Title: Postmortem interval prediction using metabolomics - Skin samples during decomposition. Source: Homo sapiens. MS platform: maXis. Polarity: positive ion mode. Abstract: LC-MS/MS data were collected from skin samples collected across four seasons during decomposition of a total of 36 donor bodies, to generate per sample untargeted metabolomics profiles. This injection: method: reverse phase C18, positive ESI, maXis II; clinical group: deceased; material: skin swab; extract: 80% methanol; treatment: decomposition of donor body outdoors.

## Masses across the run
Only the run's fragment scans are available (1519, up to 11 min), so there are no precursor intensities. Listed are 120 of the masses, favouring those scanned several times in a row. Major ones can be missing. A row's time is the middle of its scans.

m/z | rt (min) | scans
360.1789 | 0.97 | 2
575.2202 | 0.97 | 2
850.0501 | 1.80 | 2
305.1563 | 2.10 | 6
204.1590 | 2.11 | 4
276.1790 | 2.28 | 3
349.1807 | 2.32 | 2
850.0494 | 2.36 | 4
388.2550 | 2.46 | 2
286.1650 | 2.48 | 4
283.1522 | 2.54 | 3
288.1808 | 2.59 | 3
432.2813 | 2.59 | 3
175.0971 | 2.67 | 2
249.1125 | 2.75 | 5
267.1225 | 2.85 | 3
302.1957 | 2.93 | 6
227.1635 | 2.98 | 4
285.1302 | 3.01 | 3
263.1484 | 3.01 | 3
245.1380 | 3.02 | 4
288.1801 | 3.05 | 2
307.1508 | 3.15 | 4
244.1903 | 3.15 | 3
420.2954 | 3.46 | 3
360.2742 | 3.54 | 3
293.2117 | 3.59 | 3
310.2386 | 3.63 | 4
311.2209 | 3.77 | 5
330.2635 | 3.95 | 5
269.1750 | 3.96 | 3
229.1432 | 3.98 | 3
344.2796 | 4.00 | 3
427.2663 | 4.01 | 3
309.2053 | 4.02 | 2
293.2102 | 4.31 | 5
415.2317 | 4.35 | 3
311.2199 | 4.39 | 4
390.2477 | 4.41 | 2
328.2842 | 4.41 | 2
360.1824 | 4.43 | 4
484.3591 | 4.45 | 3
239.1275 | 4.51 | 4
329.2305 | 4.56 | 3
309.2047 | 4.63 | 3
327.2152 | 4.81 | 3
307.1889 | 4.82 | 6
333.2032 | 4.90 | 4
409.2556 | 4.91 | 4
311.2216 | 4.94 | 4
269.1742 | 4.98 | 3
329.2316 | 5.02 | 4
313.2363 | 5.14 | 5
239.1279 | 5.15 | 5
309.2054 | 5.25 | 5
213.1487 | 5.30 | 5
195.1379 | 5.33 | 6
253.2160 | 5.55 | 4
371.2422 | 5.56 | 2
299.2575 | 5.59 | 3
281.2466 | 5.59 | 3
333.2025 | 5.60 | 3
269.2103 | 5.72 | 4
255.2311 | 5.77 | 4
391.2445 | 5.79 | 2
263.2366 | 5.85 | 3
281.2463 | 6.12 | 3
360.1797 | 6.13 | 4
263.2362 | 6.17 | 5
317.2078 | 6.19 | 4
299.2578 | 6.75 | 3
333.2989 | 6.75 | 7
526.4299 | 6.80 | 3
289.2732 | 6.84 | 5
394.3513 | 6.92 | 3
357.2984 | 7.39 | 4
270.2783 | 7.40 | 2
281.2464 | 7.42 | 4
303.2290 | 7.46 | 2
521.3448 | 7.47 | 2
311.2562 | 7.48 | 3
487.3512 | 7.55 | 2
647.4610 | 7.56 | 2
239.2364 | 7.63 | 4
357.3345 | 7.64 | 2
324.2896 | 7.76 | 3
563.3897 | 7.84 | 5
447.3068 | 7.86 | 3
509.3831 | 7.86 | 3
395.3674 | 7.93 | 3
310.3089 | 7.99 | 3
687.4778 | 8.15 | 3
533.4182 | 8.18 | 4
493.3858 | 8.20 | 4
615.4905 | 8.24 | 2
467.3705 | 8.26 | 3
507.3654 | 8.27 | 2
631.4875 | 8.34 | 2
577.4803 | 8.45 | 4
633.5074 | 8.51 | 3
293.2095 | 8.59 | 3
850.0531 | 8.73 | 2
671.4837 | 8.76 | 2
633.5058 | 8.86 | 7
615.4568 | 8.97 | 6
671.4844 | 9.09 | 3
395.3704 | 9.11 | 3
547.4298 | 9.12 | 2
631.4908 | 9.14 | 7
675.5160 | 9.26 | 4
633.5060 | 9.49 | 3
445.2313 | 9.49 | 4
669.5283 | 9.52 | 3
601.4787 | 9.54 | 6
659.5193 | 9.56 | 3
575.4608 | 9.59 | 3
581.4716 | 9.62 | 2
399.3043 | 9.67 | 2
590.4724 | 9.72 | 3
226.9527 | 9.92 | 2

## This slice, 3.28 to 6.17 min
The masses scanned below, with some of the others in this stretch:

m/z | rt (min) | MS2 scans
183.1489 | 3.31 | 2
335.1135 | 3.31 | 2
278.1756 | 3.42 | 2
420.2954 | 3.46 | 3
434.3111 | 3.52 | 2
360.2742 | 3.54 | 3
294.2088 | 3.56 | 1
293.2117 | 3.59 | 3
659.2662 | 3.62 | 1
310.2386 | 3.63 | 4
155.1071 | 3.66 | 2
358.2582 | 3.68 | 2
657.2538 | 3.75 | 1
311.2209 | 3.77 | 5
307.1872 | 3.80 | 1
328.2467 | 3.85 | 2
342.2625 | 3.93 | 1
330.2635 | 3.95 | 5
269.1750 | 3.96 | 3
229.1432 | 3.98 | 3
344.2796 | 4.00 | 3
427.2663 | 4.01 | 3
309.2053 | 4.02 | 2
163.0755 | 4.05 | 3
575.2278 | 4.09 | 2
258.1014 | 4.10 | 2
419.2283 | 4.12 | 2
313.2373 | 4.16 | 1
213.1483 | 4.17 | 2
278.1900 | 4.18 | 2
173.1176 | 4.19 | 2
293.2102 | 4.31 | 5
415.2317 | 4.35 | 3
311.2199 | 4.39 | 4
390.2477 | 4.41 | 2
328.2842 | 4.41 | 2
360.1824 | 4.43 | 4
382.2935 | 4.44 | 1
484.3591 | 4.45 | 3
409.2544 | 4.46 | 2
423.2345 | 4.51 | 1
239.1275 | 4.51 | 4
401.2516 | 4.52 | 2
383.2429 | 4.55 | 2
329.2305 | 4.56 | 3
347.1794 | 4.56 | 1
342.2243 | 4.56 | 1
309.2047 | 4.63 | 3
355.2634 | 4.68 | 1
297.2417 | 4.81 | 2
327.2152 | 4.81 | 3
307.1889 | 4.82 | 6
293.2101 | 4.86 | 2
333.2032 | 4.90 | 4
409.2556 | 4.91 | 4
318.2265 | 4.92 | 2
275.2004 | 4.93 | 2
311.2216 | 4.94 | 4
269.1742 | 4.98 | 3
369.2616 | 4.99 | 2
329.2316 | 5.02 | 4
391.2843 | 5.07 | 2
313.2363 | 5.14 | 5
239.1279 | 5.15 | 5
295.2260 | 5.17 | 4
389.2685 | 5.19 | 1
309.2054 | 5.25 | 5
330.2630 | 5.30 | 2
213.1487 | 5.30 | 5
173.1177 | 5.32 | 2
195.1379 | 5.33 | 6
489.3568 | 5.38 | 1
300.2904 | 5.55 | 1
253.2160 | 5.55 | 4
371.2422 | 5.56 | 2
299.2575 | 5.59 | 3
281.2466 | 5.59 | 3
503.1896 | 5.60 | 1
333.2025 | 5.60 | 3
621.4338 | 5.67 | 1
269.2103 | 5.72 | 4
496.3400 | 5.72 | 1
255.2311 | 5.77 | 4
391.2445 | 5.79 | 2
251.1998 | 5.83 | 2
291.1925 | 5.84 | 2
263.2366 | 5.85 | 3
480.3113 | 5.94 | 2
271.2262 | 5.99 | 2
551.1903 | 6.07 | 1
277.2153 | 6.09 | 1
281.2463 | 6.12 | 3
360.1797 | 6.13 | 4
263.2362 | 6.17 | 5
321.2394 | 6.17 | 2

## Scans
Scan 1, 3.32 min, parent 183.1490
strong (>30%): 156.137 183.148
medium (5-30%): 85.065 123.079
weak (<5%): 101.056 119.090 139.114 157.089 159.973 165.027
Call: Ion C10H19N2O+, likely [M+H]+ of C10H18N2O; structure open.
Peak formulas, by exact mass: 85.065: C5H9O+ loss of C5H10N2; 123.079: C8H11O+ loss of C2H8N2; 156.137: C9H18NO+ loss of HCN; 183.148: C10H19N2O+ (precursor)
Ranked candidates for C10H18N2O [M+H]+: 2-methyl-2-(oxolan-2-ylmethylamino)butanenitrile, CCC(C)(C#N)NCC1CCCO1, p=0.04; 2-(oxolan-2-ylmethylamino)pentanenitrile, CCCC(C#N)NCC1CCCO1, p=0.03; CN(CC1CCCO1)C(C)(C)C#N, p=0.03; none of these, p=0.90

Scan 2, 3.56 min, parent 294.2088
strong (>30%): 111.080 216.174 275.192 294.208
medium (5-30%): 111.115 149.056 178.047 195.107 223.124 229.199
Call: Best ion formula, uncertain: C17H28NO3+. This scan alone may not settle the call.

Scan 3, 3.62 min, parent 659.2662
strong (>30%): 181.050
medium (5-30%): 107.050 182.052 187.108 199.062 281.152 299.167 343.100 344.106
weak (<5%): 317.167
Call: The ion is C34H43O13+.
Peak formulas, by exact mass: 107.050: C7H7O+; 181.050: C9H9O4+; 199.062: C9H11O5+; 281.152: C19H21O2+

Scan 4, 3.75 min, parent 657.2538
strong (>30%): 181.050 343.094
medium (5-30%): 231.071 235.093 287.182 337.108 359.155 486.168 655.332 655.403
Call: Best ion formula, uncertain: C34H41O13+. This scan alone may not settle the call.
Peak formulas, by exact mass: 181.050: C9H9O4+; 231.071: C6H15O9+; 337.108: C20H17O5+; 343.094: C22H15O4+; 359.155: C13H27O11+

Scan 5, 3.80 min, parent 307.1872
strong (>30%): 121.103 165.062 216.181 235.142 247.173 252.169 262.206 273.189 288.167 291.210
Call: Formula candidates: C13H27N2O6+ 0.41.

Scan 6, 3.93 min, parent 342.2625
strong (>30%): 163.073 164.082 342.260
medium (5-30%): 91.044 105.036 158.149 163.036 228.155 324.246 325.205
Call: Best ion formula, uncertain: C19H36NO4+. The call may need more than this one scan. Some main peaks are unassigned, so the spectrum may be mixed.

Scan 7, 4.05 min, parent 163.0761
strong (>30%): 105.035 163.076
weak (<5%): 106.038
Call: The ion is C10H11O2+. Possibly formed in the source.
Peak formulas, by exact mass: 105.035: C7H5O+ loss of C3H6O; 163.076: C10H11O2+ (precursor)

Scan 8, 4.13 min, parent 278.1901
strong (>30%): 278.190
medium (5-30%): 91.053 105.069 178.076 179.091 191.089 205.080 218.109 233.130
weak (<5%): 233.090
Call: The ion is C20H24N+.
Peak formulas, by exact mass: 91.053: C7H7+; 105.069: C8H9+; 233.130: C18H17+ loss of C2H7N; 278.190: C20H24N+ (precursor)

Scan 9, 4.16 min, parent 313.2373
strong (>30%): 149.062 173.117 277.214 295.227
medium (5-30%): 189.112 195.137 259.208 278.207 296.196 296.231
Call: The ion is C18H33O4+.
Peak formulas, by exact mass: 173.117: C9H17O3+; 189.112: C9H17O4+; 195.137: C12H19O2+; 259.208: C18H27O+ loss of 3 H2O; 277.214: C18H29O2+ loss of 2 H2O; 295.227: C18H31O3+ loss of H2O

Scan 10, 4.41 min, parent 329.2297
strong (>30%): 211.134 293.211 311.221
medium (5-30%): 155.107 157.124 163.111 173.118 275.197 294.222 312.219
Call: Best ion formula, uncertain: C18H33O5+.
Peak formulas, by exact mass: 155.107: C9H15O2+; 157.124: C9H17O2+; 163.111: C11H15O+; 173.118: C9H17O3+; 211.134: C12H19O3+; 293.211: C18H29O3+ loss of 2 H2O; 311.221: C18H31O4+ loss of H2O

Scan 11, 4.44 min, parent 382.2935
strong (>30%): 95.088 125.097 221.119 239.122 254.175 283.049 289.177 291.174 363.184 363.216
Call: Best ion formula, uncertain: C22H40NO4+. Some main peaks are unassigned, so the spectrum may be mixed.

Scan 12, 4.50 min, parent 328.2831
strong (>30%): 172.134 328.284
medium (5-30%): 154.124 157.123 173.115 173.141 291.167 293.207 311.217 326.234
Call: Best ion formula, uncertain: C19H38NO3+.
Peak formulas, by exact mass: 154.124: C9H16NO+; 157.123: C9H17O2+; 172.134: C9H18NO2+; 328.284: C19H38NO3+ (precursor)

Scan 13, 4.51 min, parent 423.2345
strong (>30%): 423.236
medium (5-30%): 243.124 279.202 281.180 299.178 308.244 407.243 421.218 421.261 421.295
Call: Best ion formula, uncertain: C21H36NaO7+. This ion alone may not settle the call.

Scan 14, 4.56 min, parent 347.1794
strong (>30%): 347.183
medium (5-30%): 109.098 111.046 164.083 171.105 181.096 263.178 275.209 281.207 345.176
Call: Best ion formula, uncertain: C18H28NaO5+. This ion alone may not settle the call.

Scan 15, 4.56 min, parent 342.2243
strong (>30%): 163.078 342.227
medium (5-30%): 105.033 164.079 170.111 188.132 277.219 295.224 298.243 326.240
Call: Best ion formula, uncertain: C18H32NO5+. This scan alone may not settle the call. Some main peaks are unassigned, so the spectrum may be mixed.

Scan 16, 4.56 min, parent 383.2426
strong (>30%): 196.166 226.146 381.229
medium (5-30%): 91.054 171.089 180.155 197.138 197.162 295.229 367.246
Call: Unassigned.

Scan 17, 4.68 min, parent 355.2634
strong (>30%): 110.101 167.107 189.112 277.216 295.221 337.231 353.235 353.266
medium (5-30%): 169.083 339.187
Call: Mass differences fit C6H6 to 277.216.

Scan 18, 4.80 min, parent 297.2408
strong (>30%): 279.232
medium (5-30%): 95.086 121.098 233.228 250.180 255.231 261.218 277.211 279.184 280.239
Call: The ion is C18H33O3+.
Peak formulas, by exact mass: 95.086: C7H11+; 233.228: C17H29+ loss of CH2O2 + H2O; 255.231: C16H31O2+ loss of C2H2O; 279.232: C18H31O2+ loss of H2O

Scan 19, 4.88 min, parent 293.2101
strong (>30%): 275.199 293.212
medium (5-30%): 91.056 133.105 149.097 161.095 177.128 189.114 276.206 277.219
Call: The ion is C18H29O3+.
Peak formulas, by exact mass: 149.097: C10H13O+; 161.095: C11H13O+; 177.128: C12H17O+; 275.199: C18H27O2+ loss of H2O; 293.212: C18H29O3+ (precursor)

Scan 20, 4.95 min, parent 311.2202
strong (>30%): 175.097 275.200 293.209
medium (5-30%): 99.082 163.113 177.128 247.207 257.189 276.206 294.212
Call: The ion is C18H31O4+.
Peak formulas, by exact mass: 163.113: C11H15O+; 175.097: C8H15O4+; 177.128: C12H17O+; 247.207: C17H27O+ loss of CH2O2 + H2O; 257.189: C18H25O+ loss of 3 H2O; 275.200: C18H27O2+ loss of 2 H2O; 293.209: C18H29O3+ loss of H2O

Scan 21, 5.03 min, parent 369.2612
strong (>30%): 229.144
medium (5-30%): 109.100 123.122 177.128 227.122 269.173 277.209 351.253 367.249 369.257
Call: Best ion formula, uncertain: C21H37O5+. This scan alone may not settle the call.
Peak formulas, by exact mass: 109.100: C8H13+; 177.128: C12H17O+; 229.144: C12H21O4+; 269.173: C15H25O4+; 351.253: C21H35O4+ loss of H2O

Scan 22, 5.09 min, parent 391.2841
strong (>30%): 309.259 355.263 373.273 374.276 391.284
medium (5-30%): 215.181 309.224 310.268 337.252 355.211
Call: The ion is C24H39O4+.
Peak formulas, by exact mass: 215.181: C16H23+; 309.224: C22H29O+; 309.259: C23H33+; 337.252: C24H33O+ loss of 3 H2O; 355.263: C24H35O2+ loss of 2 H2O; 373.273: C24H37O3+ loss of H2O; 391.284: C24H39O4+ (precursor)

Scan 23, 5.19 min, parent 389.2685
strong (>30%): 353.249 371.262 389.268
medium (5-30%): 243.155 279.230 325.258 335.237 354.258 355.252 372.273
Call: Best ion formula, uncertain: C24H37O4+.
Peak formulas, by exact mass: 279.230: C18H31O2+; 335.237: C24H31O+ loss of 3 H2O; 353.249: C24H33O2+ loss of 2 H2O; 371.262: C24H35O3+ loss of H2O; 389.268: C24H37O4+ (precursor)
Ranked candidates for C24H36O4 [M+H]+: 3,12-Diketocholanic acid, CC(CCC(=O)O)C1CCC2C3CCC4CC(=O)CCC4(C)C3CC(=O)C12C, p=0.09; 3beta-Hydroxy-11-oxo-5beta-chol-8-en-24-oic Acid, CC(CCC(=O)O)C1CCC2C3=C(C(=O)CC21C)C1(C)CCC(O)CC1CC3, p=0.04; none of these, p=0.87

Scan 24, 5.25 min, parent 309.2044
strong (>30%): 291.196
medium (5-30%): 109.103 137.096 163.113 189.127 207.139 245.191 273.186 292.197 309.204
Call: Ion C18H29O4+, likely [M+H]+ of C18H28O4; structure open.
Peak formulas, by exact mass: 137.096: C9H13O+; 163.113: C11H15O+; 189.127: C13H17O+; 207.139: C13H19O2+; 245.191: C17H25O+ loss of CH2O2 + H2O; 273.186: C18H25O2+ loss of 2 H2O; 291.196: C18H27O3+ loss of H2O; 309.204: C18H29O4+ (precursor)

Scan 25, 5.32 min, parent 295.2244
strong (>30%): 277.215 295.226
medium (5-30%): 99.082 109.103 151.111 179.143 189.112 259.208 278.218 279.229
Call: The ion is C18H31O3+.
Peak formulas, by exact mass: 99.082: C6H11O+; 109.103: C8H13+; 151.111: C10H15O+; 179.143: C12H19O+; 259.208: C18H27O+ loss of 2 H2O; 277.215: C18H29O2+ loss of H2O; 295.226: C18H31O3+ (precursor)

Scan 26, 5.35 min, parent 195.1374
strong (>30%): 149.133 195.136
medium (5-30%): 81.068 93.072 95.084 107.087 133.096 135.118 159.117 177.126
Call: The ion is C12H19O2+.
Peak formulas, by exact mass: 95.084: C7H11+; 107.087: C8H11+ loss of C4H8O2; 135.118: C10H15+ loss of C2H4O2; 149.133: C11H17+ loss of CH2O2; 159.117: C12H15+ loss of 2 H2O; 177.126: C12H17O+ loss of H2O; 195.136: C12H19O2+ (precursor)
Ranked candidates for C12H18O2 [M+H]+: Cnidilide, CCCCC1OC(=O)C2C=CCCC12, p=0.09; CC12CCCCC13OC(=O)CC3CC2, p=0.04; 5,5-dimethyl-4-oxatricyclo[5.2.2.02,6]undecan-3-one, CC1(C)OC(=O)C2C3CCC(CC3)C21, p=0.04; 8-oxatricyclo[5.3.3.01,7]tridecan-9-one, O=C1CC23CCCCCC2(CCC3)O1, p=0.04; none of these, p=0.79

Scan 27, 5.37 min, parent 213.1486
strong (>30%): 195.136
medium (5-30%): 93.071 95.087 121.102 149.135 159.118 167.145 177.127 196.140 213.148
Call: Ion C12H21O3+, likely [M+H]+ of C12H20O3; structure open.
Peak formulas, by exact mass: 93.071: C7H9+; 95.087: C7H11+; 121.102: C9H13+ loss of C3H8O3; 159.118: C12H15+ loss of 3 H2O; 167.145: C11H19O+ loss of CH2O2; 177.127: C12H17O+ loss of 2 H2O; 195.136: C12H19O2+ loss of H2O; 213.148: C12H21O3+ (precursor)
Ranked candidates: Dodecanedioic acid, O=C(O)CCCCCCCCCCC(=O)O as [M+H-H2O]+, p=0.17; oxacyclotridecane-2,9-dione, O=C1CCCCCCC(=O)OCCCC1 as [M+H]+, p=0.05; none of these, p=0.78

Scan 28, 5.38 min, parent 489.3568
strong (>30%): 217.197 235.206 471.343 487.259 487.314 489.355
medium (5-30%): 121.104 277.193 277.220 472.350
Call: Best ion formula, uncertain: C30H49O5+. Some main peaks are unassigned, so the spectrum may be mixed.

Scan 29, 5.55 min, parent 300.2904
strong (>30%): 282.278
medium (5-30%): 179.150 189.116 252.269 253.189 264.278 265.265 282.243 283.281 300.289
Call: The ion is C18H38NO2+.
Peak formulas, by exact mass: 252.269: C17H34N+ loss of CH4O2; 282.278: C18H36NO+ loss of H2O; 300.289: C18H38NO2+ (precursor)

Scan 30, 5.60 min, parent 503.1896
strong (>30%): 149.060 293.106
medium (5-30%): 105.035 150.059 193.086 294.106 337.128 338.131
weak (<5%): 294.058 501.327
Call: Ion C26H31O10+, likely [M+H]+ of C26H30O10; structure open.
Peak formulas, by exact mass: 149.060: C9H9O2+; 193.086: C11H13O3+; 337.128: C17H21O7+
Ranked candidates for C26H30O10 [M+H]+: O=C(CCC(=O)OCCOCCOC(=O)c1ccccc1)OCCOCCOC(=O)c1ccccc1 (in silico), p=0.22; none of these, p=0.78

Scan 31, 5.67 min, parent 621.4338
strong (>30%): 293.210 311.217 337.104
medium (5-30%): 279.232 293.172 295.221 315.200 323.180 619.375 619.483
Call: Best ion formula, uncertain: C36H61O8+. This ion alone may not settle the call.

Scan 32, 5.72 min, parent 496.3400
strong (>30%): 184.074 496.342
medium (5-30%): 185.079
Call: The ion is C24H51NO7P+.

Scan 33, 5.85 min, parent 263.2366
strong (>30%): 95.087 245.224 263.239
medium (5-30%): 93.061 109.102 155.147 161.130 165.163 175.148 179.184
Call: The ion is C18H31O+. Possibly formed in the source.
Peak formulas, by exact mass: 95.087: C7H11+; 109.102: C8H13+; 165.163: C12H21+ loss of C6H10O; 175.148: C13H19+ loss of C5H12O; 245.224: C18H29+ loss of H2O; 263.239: C18H31O+ (precursor)

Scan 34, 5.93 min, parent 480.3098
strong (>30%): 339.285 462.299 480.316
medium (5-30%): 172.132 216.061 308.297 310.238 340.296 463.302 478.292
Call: Lipid: LPE 18:1 (C23H46NO7P, [M+H]+).
Peak formulas, by exact mass: 172.132: C9H18NO2+; 216.061: C5H15NO6P+; 308.297: C20H38NO+; 310.238: C18H32NO3+; 462.299: C23H45NO6P+ loss of H2O

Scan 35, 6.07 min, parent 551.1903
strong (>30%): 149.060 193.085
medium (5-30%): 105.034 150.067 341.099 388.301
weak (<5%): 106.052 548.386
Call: Ion C30H31O10+, likely [M+H]+ of C30H30O10; structure open.
Peak formulas, by exact mass: 105.034: C7H5O+; 149.060: C9H9O2+; 193.085: C11H13O3+; 341.099: C19H17O6+
Ranked candidates for C30H30O10 [M+H]+: O=C(OCCOCCOC(=O)c1ccccc1C(=O)OCCOCCOC(=O)c1ccccc1)c1ccccc1 (in silico), p=0.22; none of these, p=0.78

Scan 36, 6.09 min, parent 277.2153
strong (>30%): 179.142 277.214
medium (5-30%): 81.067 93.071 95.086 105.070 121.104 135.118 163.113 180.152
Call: The ion is C18H29O2+.
Peak formulas, by exact mass: 93.071: C7H9+; 95.086: C7H11+; 105.070: C8H9+; 135.118: C10H15+; 163.113: C11H15O+; 179.142: C12H19O+ loss of C6H10O; 277.214: C18H29O2+ (precursor)

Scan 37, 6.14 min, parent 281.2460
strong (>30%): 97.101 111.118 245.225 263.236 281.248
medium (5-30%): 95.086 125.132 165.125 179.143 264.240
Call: The ion is C18H33O2+. Class: Fatty Acyls.
Peak formulas, by exact mass: 95.086: C7H11+; 97.101: C7H13+; 111.118: C8H15+; 125.132: C9H17+; 179.143: C12H19O+; 245.225: C18H29+ loss of 2 H2O; 263.236: C18H31O+ loss of H2O; 281.248: C18H33O2+ (precursor)

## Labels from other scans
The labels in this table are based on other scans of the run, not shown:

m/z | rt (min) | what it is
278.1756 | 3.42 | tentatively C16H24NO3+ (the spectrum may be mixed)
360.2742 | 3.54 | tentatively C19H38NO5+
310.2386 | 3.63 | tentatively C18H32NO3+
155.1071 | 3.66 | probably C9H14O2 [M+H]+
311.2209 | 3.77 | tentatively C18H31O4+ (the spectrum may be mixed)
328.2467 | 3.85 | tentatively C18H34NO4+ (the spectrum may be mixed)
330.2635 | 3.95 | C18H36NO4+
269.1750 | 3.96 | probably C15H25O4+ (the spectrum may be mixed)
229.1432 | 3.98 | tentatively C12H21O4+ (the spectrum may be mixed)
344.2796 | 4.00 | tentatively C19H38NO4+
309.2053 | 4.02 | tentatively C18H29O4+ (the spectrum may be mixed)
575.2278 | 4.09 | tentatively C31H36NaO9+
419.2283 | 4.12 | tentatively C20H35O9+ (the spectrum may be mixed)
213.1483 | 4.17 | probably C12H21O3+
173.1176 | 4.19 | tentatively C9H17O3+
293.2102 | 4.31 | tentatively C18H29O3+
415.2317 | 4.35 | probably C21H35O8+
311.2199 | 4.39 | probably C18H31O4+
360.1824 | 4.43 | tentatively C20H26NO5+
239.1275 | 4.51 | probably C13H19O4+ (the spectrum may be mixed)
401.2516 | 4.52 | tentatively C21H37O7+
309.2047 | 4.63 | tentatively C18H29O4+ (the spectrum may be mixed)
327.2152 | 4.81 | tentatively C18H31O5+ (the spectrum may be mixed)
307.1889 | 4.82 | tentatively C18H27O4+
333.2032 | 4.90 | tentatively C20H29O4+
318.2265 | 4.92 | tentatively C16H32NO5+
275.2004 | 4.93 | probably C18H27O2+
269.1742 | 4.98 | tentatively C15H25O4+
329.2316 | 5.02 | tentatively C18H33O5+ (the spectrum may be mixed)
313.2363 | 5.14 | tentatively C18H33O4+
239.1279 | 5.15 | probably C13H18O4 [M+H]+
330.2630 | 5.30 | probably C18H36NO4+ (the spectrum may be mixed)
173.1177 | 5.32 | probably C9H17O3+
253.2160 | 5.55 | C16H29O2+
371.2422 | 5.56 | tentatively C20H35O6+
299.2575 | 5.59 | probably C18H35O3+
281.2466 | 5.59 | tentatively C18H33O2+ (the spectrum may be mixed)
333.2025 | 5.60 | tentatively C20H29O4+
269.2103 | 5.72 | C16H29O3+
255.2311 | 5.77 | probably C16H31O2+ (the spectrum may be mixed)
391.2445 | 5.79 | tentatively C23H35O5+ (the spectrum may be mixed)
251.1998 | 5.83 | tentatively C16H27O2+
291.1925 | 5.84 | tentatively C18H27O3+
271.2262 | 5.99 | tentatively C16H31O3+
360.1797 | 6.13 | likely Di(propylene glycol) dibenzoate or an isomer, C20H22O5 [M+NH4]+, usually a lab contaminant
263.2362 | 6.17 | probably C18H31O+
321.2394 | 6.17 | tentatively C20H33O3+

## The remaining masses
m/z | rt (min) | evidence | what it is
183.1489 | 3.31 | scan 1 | probably C10H18N2O [M+H]+
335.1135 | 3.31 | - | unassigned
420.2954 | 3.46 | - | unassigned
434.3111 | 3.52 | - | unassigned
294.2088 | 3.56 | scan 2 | tentatively C17H28NO3+
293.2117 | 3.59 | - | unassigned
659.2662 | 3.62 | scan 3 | C34H43O13+
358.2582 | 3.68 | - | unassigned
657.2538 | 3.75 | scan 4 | tentatively C34H41O13+
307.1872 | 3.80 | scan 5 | unassigned
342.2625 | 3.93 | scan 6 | tentatively C19H36NO4+ (the spectrum may be mixed)
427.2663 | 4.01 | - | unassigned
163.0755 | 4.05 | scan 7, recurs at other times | C10H11O2+ (perhaps background, or a peak's tail)
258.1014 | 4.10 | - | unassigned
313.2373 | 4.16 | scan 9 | C18H33O4+
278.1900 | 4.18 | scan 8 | C20H24N+
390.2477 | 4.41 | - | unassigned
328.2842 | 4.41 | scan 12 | tentatively C19H38NO3+
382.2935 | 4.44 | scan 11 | tentatively C22H40NO4+ (the spectrum may be mixed)
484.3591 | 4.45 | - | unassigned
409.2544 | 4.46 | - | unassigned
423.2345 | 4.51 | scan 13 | tentatively C21H36NaO7+
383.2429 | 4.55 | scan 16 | unassigned
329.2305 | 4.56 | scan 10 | tentatively C18H33O5+
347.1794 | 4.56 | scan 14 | tentatively C18H28NaO5+
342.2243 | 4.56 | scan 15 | tentatively C18H32NO5+ (the spectrum may be mixed)
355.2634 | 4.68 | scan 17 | unassigned
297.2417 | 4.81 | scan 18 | C18H33O3+
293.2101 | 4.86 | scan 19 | C18H29O3+
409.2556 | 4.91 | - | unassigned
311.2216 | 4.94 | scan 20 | C18H31O4+
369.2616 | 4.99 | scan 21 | tentatively C21H37O5+
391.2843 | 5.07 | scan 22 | C24H39O4+
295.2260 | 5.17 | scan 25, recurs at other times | C18H31O3+ (perhaps background, or a peak's tail)
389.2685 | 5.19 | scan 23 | tentatively C24H37O4+
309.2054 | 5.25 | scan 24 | probably C18H28O4 [M+H]+
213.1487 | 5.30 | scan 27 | probably C12H20O3 [M+H]+
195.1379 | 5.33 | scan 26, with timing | probably [M+H-H2O]+ of the molecule that gives 213.1487 (C12H20O3)
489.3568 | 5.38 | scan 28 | tentatively C30H49O5+ (the spectrum may be mixed)
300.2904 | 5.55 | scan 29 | C18H38NO2+
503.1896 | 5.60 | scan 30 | probably C26H30O10 [M+H]+
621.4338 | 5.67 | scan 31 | tentatively C36H61O8+
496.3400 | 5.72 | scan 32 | C24H51NO7P+
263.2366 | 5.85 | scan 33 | C18H31O+
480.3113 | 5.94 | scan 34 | LPE 18:1, C23H46NO7P [M+H]+
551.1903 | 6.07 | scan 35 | probably C30H30O10 [M+H]+
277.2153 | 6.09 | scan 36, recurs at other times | C18H29O2+ (perhaps background, or a peak's tail)
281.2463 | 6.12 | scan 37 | C18H33O2+

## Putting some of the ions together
- At 5.30 min, 2 masses probably come from one molecule, C12H20O3: 213.1487 [M+H]+ and 195.1379 [M+H-H2O]+.